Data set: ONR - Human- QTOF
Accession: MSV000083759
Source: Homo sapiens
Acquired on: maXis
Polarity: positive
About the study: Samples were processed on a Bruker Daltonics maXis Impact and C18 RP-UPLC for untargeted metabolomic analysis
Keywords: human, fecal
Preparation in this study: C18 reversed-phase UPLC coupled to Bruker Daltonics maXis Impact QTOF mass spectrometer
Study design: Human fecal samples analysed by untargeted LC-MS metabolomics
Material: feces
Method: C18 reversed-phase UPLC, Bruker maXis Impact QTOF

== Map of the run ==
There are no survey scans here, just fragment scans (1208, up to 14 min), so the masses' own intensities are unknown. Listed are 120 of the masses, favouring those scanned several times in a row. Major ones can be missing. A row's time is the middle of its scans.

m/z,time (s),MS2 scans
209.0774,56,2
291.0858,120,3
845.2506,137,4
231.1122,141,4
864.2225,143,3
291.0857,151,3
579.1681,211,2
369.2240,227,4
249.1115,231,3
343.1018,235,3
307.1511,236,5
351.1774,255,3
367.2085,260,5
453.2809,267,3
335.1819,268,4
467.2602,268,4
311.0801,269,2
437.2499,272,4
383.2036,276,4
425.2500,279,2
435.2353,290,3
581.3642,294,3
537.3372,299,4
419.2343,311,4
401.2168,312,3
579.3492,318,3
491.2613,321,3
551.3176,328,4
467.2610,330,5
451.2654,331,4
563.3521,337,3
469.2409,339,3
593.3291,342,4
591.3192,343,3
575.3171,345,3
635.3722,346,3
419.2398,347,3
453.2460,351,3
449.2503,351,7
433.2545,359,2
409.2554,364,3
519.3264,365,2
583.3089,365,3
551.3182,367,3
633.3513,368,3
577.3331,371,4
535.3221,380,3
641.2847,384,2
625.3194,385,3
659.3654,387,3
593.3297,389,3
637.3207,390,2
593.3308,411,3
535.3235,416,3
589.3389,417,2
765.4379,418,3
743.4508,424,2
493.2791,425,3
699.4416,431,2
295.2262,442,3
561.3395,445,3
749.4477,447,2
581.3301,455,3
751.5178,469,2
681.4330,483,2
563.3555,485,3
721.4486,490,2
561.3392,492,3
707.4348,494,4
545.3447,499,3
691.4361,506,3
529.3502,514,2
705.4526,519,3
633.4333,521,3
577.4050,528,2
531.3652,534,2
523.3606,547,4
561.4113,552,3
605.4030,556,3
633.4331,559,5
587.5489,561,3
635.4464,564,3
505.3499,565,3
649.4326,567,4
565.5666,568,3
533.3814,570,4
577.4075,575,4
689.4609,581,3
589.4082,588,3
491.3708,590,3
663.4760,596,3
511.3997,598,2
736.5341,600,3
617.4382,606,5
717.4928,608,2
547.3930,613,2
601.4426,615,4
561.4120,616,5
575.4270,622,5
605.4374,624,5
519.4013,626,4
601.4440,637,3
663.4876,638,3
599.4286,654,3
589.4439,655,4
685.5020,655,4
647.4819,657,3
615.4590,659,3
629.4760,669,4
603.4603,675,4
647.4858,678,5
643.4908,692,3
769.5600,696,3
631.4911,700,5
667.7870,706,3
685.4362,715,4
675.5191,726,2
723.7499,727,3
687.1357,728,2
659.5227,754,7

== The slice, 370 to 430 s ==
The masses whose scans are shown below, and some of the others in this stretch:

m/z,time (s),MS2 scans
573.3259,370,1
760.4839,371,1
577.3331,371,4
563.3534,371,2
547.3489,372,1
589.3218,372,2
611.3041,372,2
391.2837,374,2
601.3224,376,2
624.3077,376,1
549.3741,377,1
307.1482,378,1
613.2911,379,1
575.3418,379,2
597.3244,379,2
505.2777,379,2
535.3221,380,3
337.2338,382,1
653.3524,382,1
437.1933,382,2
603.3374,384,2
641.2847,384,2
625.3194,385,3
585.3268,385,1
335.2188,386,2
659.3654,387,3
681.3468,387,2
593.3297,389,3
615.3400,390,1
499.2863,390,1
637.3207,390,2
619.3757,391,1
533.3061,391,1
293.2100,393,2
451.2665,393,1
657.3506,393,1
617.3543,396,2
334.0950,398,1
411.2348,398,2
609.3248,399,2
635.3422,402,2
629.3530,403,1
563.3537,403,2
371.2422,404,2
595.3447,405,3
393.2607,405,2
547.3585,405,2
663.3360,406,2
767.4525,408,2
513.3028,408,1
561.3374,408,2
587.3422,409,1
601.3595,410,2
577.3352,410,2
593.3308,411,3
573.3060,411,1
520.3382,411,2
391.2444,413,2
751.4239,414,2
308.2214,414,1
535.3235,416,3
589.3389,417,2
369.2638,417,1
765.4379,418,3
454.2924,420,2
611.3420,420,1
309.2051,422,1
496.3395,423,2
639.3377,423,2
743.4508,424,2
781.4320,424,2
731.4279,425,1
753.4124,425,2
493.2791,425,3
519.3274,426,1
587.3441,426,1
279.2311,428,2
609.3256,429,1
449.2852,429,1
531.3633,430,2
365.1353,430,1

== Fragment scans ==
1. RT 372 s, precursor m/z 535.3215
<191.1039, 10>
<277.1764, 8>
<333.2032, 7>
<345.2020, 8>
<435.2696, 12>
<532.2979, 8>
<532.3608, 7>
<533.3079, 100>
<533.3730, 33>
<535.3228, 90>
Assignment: Unknown.

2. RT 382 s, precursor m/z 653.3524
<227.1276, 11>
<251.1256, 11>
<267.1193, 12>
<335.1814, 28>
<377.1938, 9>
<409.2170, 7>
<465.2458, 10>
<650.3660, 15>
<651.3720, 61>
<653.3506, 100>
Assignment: Unassigned.

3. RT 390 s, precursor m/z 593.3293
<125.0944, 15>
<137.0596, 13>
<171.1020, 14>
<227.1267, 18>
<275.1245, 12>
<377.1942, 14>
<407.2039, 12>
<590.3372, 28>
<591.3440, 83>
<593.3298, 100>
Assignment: By mass alone: 137.0596 C8H9O2+.

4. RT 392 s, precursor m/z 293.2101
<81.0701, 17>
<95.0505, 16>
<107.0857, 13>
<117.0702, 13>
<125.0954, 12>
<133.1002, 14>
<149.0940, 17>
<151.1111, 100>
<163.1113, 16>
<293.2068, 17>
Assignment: Composition C18H29O3+; not identified further.
Annotated peaks: 81.0701 C6H9+; 107.0857 C8H11+; 117.0702 C9H9+; 125.0954 C8H13O+; 133.1002 C10H13+; 151.1111 C10H15O+; 163.1113 C11H15O+; 293.2068 precursor

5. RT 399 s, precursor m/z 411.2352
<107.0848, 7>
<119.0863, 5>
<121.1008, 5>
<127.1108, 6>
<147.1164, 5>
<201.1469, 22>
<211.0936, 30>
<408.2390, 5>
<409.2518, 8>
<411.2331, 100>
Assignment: Tentative composition C20H36NaO7+.
Annotated peaks: 107.0848 C8H11+; 121.1008 C9H13+; 127.1108 C8H15O+; 147.1164 C11H15+; 211.0936 C9H16NaO4+; 411.2331 precursor

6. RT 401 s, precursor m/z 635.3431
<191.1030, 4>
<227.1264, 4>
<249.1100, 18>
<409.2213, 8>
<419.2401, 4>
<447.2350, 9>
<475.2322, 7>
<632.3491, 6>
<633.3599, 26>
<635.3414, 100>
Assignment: Unknown.

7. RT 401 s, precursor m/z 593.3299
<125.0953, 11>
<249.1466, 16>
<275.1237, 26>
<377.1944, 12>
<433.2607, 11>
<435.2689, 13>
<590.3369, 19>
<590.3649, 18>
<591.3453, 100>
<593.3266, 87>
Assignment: Unknown.

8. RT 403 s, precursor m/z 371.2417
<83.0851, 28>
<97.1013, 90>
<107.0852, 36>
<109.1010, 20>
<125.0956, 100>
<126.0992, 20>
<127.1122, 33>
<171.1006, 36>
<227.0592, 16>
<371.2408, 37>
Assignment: Ion C20H35O6+, likely [M+H]+ of C20H34O6; structure open. A better scan would help confirm this.
Annotated peaks: 83.0851 C6H11+; 97.1013 C7H13+; 107.0852 C8H11+; 109.1010 C8H13+; 125.0956 C8H13O+; 127.1122 C8H15O+; 171.1006 C9H15O3+; 371.2408 precursor

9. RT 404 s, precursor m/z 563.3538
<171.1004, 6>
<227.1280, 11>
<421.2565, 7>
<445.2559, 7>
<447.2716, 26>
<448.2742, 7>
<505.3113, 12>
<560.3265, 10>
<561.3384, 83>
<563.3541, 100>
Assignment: Not annotated.

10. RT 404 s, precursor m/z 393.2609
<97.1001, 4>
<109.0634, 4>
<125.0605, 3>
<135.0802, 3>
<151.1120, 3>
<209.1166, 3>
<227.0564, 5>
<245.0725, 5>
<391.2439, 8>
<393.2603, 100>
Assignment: Tentative composition C23H37O5+. A better scan would help confirm this.

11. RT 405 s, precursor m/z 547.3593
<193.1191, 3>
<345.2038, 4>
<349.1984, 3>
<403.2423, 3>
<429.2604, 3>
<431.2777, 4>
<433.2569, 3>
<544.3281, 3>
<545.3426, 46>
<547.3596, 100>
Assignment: Tentative composition C30H52NaO7+. A better scan would help confirm this.

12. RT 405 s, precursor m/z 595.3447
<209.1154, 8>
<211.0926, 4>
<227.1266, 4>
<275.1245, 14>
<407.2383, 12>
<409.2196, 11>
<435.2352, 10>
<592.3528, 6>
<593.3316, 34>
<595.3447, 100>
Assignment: No annotation.

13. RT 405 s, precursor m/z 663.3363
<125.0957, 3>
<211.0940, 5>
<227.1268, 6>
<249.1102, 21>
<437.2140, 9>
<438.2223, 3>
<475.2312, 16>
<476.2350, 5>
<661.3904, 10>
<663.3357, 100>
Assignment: By mass alone: 125.0957 C8H13O+.

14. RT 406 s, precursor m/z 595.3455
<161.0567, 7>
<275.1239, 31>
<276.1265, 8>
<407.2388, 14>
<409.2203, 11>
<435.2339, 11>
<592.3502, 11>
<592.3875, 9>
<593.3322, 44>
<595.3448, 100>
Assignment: Unassigned.

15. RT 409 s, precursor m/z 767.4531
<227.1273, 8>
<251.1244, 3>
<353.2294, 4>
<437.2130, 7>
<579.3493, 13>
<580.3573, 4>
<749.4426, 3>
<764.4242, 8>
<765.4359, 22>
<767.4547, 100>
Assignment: Losses from the precursor: H2O to 749.4426.

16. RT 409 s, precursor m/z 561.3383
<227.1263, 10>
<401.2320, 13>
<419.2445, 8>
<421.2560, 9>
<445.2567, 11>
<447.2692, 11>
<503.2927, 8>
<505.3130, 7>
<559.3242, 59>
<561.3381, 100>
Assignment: Tentative composition C32H49O8+. This spectrum alone may not be enough to confirm it.

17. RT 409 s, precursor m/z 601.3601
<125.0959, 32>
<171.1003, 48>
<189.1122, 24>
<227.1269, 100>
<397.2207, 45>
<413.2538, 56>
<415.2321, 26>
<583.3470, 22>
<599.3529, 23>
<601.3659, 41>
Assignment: By mass alone: 125.0959 C8H13O+.

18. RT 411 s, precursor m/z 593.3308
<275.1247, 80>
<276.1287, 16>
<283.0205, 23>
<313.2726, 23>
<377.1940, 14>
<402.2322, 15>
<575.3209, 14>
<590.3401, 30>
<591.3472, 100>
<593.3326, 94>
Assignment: Losses from the precursor: H2O to 575.3209.

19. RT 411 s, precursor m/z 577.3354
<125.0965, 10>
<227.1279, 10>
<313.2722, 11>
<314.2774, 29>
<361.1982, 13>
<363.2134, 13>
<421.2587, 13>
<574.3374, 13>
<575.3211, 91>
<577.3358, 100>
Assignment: Not annotated.

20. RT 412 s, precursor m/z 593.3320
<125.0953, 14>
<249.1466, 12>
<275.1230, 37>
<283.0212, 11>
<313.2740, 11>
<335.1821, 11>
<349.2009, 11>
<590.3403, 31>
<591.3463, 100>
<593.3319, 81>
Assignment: Unknown.

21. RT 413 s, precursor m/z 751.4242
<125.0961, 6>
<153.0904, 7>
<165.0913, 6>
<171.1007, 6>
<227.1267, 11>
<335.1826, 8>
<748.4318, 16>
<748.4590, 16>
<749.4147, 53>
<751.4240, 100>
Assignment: By mass alone: 125.0961 C8H13O+.

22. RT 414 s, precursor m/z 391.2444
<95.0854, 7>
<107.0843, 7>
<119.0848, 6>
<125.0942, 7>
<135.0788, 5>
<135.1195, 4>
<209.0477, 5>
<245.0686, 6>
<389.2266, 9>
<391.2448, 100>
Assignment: Tentative composition C21H36NaO5+.

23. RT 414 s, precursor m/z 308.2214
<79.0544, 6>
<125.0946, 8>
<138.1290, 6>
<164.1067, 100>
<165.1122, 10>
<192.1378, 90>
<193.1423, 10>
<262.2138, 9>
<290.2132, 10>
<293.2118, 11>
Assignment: Tentative composition C18H30NO3+. A better scan would help confirm this.
Annotated peaks: 79.0544 C6H7+; 164.1067 C10H14NO+; 192.1378 C12H18NO+

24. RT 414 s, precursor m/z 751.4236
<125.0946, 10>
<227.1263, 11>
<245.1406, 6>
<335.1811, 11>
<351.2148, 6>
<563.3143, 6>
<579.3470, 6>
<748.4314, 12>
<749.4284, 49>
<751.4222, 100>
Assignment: Unassigned.

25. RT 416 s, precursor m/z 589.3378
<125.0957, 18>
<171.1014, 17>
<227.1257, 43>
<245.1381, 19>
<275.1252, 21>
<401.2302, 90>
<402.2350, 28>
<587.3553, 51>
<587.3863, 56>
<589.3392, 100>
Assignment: By mass alone: 171.1014 C9H15O3+, 125.0957 C8H13O+.

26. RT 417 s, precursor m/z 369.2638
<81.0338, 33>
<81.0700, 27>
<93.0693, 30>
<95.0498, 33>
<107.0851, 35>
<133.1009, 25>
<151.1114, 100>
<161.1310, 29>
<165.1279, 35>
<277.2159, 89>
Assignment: Probably MG 18:3;O, C21H36O5, as [M+H]+.
Annotated peaks: 81.0338 C5H5O+; 81.0700 C6H9+; 93.0693 C7H9+; 95.0498 C6H7O+; 107.0851 C8H11+; 133.1009 C10H13+; 151.1114 C10H15O+; 165.1279 C11H17O+; 277.2159 C18H29O2+

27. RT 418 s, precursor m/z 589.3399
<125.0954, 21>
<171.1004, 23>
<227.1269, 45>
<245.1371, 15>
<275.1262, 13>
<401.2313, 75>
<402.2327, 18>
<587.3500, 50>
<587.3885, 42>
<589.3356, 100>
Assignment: Unassigned.

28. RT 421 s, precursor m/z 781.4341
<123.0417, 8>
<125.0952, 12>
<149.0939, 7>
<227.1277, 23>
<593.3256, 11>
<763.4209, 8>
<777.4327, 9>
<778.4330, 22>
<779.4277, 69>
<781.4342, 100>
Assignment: Losses from the precursor: H2O to 763.4209.

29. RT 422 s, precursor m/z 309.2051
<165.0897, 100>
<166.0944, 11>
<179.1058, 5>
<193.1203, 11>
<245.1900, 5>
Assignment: Ion C18H29O4+, likely [M+H]+ of C18H28O4; structure open. A better scan would help confirm this.
Annotated peaks: 165.0897 C10H13O2+; 179.1058 C11H15O2+; 245.1900 C17H25O+

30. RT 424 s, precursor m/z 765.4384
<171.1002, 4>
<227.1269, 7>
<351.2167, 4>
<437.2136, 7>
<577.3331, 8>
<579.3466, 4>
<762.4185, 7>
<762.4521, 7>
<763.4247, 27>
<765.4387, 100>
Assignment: No confident match or formula.

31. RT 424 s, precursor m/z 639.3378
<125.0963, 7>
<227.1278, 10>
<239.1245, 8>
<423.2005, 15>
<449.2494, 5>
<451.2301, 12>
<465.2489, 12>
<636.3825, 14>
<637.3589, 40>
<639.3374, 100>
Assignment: By mass alone: 125.0963 C8H13O+.

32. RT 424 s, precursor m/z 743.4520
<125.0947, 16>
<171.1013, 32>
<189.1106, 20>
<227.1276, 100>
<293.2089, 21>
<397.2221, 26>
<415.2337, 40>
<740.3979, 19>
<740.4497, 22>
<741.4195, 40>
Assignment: By mass alone: 171.1013 C9H15O3+.

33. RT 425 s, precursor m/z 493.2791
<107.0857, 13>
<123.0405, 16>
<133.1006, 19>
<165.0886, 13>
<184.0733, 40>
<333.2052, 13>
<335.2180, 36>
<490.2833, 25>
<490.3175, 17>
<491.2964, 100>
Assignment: By mass alone: 133.1006 C10H13+, 107.0857 C8H11+.

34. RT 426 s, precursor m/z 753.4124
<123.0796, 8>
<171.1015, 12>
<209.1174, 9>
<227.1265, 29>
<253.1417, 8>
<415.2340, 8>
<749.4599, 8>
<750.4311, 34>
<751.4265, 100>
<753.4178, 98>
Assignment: By mass alone: 171.1015 C9H15O3+.

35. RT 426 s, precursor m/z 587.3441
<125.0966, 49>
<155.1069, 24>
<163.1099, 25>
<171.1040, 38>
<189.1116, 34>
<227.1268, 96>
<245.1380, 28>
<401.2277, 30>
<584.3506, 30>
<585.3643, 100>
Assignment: Unknown.

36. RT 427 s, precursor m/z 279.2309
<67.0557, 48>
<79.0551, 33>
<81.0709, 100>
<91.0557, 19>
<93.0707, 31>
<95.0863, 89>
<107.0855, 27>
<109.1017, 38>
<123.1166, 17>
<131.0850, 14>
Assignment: Composition C18H31O2+; not identified further. A better scan would help confirm this.

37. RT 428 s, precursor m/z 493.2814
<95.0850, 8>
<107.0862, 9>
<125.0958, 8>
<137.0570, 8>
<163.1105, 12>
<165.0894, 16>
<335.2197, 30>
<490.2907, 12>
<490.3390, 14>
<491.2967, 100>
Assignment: By mass alone: 125.0958 C8H13O+, 95.0850 C7H11+.

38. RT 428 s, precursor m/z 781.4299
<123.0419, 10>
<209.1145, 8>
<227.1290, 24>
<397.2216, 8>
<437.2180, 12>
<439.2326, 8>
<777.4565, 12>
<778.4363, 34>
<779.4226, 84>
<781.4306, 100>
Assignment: Unassigned.

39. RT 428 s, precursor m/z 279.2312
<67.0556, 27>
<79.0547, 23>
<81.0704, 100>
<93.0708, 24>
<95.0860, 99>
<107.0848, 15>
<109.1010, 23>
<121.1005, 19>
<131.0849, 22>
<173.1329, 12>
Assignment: Composition C18H31O2+; not identified further.
Annotated peaks: 79.0547 C6H7+; 81.0704 C6H9+; 95.0860 C7H11+; 107.0848 C8H11+; 109.1010 C8H13+; 121.1005 C9H13+; 131.0849 C10H11+

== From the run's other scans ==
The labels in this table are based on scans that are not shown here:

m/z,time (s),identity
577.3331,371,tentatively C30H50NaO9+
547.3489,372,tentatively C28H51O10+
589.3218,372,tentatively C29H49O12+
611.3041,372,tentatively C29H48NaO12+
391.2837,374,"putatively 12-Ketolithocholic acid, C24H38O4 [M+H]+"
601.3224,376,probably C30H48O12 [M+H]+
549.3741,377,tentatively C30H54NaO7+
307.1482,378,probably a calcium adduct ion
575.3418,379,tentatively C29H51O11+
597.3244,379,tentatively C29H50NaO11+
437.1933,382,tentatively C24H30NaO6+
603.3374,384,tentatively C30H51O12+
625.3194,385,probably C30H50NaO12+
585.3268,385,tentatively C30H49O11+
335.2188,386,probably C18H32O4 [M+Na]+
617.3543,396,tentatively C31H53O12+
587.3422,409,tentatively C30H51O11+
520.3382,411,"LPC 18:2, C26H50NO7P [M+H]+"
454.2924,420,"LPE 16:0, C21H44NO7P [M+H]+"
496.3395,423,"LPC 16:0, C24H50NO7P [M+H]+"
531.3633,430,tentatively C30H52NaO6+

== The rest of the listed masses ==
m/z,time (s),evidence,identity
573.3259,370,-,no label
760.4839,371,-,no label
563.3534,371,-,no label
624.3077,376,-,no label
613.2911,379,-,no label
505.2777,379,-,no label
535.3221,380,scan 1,no label
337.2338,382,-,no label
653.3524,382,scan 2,no label
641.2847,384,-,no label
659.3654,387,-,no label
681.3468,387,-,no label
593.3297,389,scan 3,no label
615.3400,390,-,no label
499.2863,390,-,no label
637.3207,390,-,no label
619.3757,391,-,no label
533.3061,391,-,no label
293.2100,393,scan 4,C18H29O3+
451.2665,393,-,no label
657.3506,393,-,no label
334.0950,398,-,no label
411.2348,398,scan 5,tentatively C20H36NaO7+
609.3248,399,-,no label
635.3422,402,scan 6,no label
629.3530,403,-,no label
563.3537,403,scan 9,no label
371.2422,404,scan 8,probably C20H34O6 [M+H]+
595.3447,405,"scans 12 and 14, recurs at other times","no label (perhaps background, or a peak's tail)"
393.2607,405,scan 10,tentatively C23H37O5+
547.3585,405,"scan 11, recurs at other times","tentatively C30H52NaO7+ (perhaps background, or a peak's tail)"
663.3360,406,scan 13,no label
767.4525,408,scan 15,no label
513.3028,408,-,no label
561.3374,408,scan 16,tentatively C32H49O8+
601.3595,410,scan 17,no label
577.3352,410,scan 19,no label
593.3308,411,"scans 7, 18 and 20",no label
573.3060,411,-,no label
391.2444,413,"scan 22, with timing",probably [M+Na]+ of the molecule that gives 369.2638 (likely MG 18:3;O)
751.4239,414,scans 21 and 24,no label
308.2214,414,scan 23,tentatively C18H30NO3+
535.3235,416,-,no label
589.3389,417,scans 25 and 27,no label
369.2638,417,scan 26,"likely MG 18:3;O, C21H36O5 [M+H]+"
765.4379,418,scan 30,no label
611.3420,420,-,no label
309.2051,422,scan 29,probably C18H28O4 [M+H]+
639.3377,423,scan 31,no label
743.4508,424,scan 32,no label
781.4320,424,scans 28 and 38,no label
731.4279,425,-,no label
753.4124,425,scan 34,no label
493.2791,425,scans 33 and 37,no label
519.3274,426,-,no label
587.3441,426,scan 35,no label
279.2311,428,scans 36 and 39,probably C18H31O2+
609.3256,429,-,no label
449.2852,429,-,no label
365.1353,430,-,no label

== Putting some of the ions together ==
- At 417 s, 2 masses probably come from one molecule, likely MG 18:3;O (C21H36O5): 369.2638 [M+H]+ and 391.2444 [M+Na]+.